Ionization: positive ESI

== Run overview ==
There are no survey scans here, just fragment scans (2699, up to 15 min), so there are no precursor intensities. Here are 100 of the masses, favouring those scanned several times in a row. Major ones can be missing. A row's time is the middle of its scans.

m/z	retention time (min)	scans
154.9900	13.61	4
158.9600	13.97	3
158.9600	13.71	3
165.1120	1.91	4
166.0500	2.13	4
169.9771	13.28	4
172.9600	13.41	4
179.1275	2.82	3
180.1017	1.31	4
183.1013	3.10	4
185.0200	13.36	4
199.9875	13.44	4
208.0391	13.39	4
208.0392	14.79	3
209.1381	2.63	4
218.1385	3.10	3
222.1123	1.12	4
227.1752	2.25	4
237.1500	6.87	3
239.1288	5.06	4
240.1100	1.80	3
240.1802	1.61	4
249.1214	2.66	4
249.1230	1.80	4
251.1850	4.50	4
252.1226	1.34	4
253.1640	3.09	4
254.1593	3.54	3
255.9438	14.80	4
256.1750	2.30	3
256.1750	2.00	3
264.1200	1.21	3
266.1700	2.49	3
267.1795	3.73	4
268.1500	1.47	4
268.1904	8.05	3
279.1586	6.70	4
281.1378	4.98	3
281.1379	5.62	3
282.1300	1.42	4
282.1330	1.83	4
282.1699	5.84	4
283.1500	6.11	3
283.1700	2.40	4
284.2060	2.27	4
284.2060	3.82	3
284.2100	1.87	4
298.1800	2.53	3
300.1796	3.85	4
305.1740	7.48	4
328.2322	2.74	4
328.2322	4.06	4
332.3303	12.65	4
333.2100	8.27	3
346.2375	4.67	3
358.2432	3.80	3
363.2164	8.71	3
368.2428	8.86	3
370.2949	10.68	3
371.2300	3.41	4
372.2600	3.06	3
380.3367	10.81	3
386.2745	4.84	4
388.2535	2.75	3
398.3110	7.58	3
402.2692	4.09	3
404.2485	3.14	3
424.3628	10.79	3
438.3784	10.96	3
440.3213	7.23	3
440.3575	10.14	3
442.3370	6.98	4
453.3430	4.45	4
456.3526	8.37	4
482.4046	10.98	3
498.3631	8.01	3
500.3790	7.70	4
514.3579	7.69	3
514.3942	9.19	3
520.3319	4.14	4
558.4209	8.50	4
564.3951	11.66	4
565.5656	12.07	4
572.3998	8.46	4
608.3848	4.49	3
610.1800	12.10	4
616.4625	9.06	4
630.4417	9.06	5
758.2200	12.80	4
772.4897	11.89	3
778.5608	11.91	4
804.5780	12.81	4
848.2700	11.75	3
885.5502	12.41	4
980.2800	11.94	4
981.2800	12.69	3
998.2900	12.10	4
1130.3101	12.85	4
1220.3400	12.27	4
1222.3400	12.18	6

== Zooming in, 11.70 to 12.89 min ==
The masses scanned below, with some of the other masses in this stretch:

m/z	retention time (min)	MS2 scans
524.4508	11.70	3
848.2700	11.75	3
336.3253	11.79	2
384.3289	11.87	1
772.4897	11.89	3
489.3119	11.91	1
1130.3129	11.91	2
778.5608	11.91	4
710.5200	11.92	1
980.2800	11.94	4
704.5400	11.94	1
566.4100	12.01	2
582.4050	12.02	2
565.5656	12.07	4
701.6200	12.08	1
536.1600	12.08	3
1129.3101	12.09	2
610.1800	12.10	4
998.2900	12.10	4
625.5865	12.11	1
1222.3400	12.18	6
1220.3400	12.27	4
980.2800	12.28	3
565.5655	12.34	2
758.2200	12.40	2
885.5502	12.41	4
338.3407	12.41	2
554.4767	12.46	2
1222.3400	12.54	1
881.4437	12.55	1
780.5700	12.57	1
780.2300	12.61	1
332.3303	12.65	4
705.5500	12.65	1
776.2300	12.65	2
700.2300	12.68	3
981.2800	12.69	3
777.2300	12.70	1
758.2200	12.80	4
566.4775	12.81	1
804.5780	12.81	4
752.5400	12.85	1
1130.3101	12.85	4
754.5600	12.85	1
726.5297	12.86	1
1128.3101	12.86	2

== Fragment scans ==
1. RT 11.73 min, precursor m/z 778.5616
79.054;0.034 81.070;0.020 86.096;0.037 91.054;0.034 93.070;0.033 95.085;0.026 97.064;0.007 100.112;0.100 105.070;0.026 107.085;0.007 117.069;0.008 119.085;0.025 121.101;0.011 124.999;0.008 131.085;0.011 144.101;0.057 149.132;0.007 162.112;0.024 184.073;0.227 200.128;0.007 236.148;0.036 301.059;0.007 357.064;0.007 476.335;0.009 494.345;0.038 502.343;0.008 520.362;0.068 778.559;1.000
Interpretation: DGTS 38:9, C48H75NO7, [M+H]+; DGTS or DGTA betaine lipid by its class-specific fragments.

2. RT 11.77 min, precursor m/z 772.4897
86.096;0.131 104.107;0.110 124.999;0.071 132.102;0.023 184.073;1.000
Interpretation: Peaks explained: 184.073 C5H15NO4P+, 124.999 C2H6O4P+, 104.107 C5H14NO+, 86.096 C5H12N+. [M+H]+ of PC 36:9, C44H70NO8P (rule-based lipid annotation).

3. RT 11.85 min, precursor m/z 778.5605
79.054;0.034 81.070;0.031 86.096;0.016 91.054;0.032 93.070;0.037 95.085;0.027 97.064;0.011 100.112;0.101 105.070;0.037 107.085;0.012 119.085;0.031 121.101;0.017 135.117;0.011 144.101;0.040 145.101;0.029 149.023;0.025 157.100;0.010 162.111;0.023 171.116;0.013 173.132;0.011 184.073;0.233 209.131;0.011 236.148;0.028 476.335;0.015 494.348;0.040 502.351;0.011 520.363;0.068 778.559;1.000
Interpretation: Assigned ions: 520.363 C30H50NO6+, 494.348 C28H48NO6+, 144.101 C7H14NO2+, 100.112 C6H14N+. Fragments are those of a DGTS or DGTA betaine lipid. Mass fits DGTS 38:9, C48H75NO7, as [M+H]+.

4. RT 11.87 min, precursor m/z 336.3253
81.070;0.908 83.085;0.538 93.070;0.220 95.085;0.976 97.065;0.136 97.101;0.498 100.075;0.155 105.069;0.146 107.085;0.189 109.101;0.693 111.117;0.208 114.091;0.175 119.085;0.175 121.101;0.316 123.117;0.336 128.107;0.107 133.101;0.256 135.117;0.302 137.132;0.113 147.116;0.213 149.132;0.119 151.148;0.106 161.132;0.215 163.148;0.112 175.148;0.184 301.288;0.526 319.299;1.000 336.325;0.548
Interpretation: Fragment formulas: 319.299 C22H39O+, 301.288 C22H37+, 109.101 C8H13+, 95.085 C7H11+, 83.085 C6H11+, 81.070 C6H9+. Composition C22H42NO+; not identified further. Confidence 0.99.

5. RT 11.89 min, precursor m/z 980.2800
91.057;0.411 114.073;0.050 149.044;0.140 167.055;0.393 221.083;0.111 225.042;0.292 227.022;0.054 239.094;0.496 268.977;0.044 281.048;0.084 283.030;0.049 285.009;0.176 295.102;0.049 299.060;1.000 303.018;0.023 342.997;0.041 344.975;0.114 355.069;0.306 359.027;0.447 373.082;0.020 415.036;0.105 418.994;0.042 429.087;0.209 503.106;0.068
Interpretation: Reads as siloxane background ion. Confidence 0.95.

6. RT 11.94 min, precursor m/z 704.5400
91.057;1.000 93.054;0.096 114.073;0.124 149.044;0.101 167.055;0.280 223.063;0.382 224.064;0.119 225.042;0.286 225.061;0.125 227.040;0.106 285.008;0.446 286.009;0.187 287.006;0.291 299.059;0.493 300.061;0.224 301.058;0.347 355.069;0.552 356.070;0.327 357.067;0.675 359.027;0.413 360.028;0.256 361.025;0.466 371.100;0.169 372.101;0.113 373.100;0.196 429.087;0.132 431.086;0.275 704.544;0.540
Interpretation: Low-mass fragments fit 149.044 C5H9O5+, 93.054 C3H9O3+. No confident formula. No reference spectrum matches.

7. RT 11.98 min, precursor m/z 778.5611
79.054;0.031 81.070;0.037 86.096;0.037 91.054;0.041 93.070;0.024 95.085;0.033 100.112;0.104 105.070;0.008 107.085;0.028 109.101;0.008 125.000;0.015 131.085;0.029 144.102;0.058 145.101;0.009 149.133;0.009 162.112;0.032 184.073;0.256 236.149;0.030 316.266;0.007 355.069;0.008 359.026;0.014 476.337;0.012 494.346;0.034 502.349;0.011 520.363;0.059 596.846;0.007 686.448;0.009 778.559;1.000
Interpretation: [M+H]+ of DGTS 38:9, C48H75NO7 (rule-based lipid annotation). Sum composition; the individual chains are not resolved.

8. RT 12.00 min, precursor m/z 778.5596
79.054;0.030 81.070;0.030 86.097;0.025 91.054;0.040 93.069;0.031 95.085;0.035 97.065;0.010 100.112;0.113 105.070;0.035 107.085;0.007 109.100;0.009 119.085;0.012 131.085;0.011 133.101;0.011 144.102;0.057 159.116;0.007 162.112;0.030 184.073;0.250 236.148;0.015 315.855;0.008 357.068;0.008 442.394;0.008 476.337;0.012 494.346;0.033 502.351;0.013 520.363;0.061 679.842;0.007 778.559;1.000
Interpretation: DGTS 38:9, C48H75NO7, [M+H]+; DGTS or DGTA betaine lipid by its class-specific fragments.

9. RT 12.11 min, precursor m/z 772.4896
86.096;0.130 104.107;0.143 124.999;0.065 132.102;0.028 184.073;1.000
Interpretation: Fragments: 184.073 C5H15NO4P+, 104.107 C5H14NO+, 86.096 C5H12N+. [M+H]+ of PC 36:9, C44H70NO8P (rule-based lipid annotation). Sum composition; the individual chains are not resolved.

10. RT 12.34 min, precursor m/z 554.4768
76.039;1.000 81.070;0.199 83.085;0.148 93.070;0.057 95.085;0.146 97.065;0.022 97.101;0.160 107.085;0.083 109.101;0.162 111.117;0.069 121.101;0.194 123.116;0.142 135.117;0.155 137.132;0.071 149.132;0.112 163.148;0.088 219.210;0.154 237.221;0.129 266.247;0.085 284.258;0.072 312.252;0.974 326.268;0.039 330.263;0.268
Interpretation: Assigned product ions: 312.252 C18H34NO3+, 76.039 C2H6NO2+. Composition C33H64NO5+; not identified further. Confidence 1.00. Class: Carboxylic acids and derivatives.

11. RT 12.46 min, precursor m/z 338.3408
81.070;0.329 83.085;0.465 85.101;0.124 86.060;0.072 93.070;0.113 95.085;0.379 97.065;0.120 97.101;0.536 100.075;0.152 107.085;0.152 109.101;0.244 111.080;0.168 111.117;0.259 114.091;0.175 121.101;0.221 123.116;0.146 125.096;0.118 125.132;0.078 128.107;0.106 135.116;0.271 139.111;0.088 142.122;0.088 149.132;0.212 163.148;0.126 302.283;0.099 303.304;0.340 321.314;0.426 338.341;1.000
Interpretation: Fragment formulas: 321.314 C22H41O+, 97.101 C7H13+, 95.085 C7H11+, 83.085 C6H11+. Composition C22H44NO+; not identified further. Confidence 1.00. Class: Fatty Acyls. Possibly formed in the source.

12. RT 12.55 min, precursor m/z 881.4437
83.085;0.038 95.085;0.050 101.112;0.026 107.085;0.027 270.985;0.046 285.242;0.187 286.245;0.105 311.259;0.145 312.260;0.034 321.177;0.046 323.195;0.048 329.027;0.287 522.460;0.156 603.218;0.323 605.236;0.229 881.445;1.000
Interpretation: Low-mass fragments fit 95.085 C7H11+, 83.085 C6H11+. No confident formula. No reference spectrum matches.

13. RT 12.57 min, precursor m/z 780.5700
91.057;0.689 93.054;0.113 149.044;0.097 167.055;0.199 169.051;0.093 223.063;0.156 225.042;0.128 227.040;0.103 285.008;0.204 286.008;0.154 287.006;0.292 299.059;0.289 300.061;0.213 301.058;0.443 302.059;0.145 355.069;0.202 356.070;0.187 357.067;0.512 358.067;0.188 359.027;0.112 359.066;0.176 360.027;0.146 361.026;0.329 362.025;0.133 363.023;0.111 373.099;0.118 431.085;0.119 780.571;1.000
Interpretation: Low-mass fragments fit 149.044 C5H9O5+, 93.054 C3H9O3+. No confident formula. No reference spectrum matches.

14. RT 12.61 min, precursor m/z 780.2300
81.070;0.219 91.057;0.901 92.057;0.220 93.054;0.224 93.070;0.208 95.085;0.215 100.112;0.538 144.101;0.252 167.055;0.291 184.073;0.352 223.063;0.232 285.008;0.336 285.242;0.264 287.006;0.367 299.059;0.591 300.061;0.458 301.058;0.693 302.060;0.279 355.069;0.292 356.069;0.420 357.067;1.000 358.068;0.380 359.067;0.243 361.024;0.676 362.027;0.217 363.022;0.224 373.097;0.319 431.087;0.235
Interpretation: Low-mass fragments fit 144.101 C7H14NO2+, 100.112 C6H14N+, 95.085 C7H11+, 93.054 C3H9O3+, 81.070 C6H9+. No confident formula. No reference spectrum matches.

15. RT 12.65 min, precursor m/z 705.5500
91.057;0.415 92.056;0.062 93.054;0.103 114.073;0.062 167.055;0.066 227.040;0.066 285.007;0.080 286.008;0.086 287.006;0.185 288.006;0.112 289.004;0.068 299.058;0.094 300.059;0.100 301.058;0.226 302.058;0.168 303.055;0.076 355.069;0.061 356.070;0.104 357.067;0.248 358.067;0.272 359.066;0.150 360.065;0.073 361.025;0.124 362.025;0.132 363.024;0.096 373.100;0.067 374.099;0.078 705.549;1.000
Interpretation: Low-mass fragments fit 93.054 C3H9O3+. No confident formula. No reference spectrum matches.

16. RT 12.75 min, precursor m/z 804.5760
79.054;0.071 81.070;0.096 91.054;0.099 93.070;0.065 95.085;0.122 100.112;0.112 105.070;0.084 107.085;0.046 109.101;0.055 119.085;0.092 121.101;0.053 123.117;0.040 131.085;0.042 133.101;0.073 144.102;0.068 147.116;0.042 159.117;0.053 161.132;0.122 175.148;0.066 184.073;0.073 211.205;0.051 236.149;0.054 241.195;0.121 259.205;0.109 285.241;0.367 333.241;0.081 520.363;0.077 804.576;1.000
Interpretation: Peaks explained: 285.241 C17H33O3+, 259.205 C18H27O+, 241.195 C18H25+, 161.132 C12H17+, 100.112 C6H14N+, 95.085 C7H11+. Level 3: DGTS 40:10 | C50H77NO7 | [M+H]+.

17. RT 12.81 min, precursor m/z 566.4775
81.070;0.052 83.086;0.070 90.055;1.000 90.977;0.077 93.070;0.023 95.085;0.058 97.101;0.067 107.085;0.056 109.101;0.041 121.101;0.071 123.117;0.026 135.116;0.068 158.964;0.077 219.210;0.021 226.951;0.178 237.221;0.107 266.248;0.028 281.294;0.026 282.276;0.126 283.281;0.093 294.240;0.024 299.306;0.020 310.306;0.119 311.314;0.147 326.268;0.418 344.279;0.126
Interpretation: Fragment formulas: 326.268 C19H36NO3+, 90.055 C3H8NO2+. Ion C34H64NO5+, likely [M+H]+ of C34H63NO5; structure open. Confidence 0.96. Class: Carboxylic acids and derivatives.
Candidates for C34H63NO5 [M+H]+, with the chance of each:
- 14% COC(=O)CNC(=O)CC(CCCCCCCCCCC(C)C)OC(=O)CCC=CCCCCCCCC(C)C (in silico)
- 86% something else

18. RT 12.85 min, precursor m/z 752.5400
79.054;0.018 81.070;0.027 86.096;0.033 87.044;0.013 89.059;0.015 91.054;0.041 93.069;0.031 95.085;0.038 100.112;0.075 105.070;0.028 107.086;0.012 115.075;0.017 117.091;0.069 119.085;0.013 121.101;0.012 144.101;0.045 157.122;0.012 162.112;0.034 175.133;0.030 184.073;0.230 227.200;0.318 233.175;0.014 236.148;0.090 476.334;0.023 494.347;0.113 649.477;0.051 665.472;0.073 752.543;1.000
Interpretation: Low-mass fragments fit 144.101 C7H14NO2+, 117.091 C6H13O2+, 100.112 C6H14N+, 95.085 C7H11+, 91.054 C7H7+. No confident formula. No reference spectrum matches.

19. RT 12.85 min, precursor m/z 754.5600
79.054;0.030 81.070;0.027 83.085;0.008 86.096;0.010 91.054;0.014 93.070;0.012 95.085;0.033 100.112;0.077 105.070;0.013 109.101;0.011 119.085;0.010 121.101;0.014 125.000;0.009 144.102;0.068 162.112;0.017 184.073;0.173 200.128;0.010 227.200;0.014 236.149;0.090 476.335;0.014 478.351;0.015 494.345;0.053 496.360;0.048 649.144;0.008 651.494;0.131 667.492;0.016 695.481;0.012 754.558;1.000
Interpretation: Fragment formulas: 236.149 C10H22NO5+, 144.102 C7H14NO2+, 100.112 C6H14N+, 95.085 C7H11+, 81.070 C6H9+, 79.054 C6H7+. Fragments are those of a DGTS or DGTA betaine lipid. Mass fits DGTS 36:7, C46H75NO7, as [M+H]+.

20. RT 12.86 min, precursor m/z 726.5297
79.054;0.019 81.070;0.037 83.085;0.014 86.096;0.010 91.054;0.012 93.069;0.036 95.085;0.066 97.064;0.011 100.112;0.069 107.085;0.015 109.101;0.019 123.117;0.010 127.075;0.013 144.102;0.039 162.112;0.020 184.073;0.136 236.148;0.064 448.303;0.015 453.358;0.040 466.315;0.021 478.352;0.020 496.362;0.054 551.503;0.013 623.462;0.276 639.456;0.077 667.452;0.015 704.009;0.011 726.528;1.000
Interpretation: Fragment formulas: 236.148 C10H22NO5+, 100.112 C6H14N+, 95.085 C7H11+. Fragments are those of a DGTS or DGTA betaine lipid. Mass fits DGTS 34:7, C44H71NO7, as [M+H]+.

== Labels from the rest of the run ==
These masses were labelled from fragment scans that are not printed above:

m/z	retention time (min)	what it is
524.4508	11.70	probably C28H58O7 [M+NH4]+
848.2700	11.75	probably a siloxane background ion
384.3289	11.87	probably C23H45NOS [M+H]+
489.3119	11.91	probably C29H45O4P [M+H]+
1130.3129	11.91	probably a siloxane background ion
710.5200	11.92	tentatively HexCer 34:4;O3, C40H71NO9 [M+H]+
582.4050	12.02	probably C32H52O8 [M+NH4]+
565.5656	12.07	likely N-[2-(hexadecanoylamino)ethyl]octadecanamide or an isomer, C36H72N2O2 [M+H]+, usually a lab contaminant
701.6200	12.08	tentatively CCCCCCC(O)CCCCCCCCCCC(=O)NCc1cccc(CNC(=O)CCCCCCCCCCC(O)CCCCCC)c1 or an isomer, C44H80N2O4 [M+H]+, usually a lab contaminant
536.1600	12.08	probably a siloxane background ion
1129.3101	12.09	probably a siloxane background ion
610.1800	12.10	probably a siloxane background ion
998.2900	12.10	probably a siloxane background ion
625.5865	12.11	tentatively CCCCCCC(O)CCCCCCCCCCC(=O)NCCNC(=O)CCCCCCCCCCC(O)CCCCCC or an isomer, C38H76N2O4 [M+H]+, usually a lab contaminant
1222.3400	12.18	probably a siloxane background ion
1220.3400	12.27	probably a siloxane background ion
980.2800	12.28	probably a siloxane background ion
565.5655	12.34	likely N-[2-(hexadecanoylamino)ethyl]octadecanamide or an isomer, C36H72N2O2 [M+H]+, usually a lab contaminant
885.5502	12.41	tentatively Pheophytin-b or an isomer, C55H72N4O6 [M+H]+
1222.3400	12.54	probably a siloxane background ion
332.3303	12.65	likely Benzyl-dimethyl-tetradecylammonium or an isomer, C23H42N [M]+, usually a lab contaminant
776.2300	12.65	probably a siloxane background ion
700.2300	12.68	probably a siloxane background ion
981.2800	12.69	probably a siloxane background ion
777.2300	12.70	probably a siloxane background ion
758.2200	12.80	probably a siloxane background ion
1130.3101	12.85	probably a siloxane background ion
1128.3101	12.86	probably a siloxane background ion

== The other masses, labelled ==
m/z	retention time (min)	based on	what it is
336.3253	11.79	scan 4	C22H42NO+
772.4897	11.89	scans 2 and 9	PC 36:9, C44H70NO8P [M+H]+
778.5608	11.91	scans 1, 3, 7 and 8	DGTS 38:9, C48H75NO7 [M+H]+
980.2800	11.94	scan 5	probably a siloxane background ion
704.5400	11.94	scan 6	unlabelled
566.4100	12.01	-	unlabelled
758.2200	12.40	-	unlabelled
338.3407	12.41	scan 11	C22H44NO+
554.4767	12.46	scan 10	C33H64NO5+
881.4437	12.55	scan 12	unlabelled
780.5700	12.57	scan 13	unlabelled
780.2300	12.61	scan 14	unlabelled
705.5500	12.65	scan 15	unlabelled
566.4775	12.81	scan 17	probably C34H63NO5 [M+H]+
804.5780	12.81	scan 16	DGTS 40:10, C50H77NO7 [M+H]+
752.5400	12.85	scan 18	unlabelled
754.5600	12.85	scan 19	DGTS 36:7, C46H75NO7 [M+H]+
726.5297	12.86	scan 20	DGTS 34:7, C44H71NO7 [M+H]+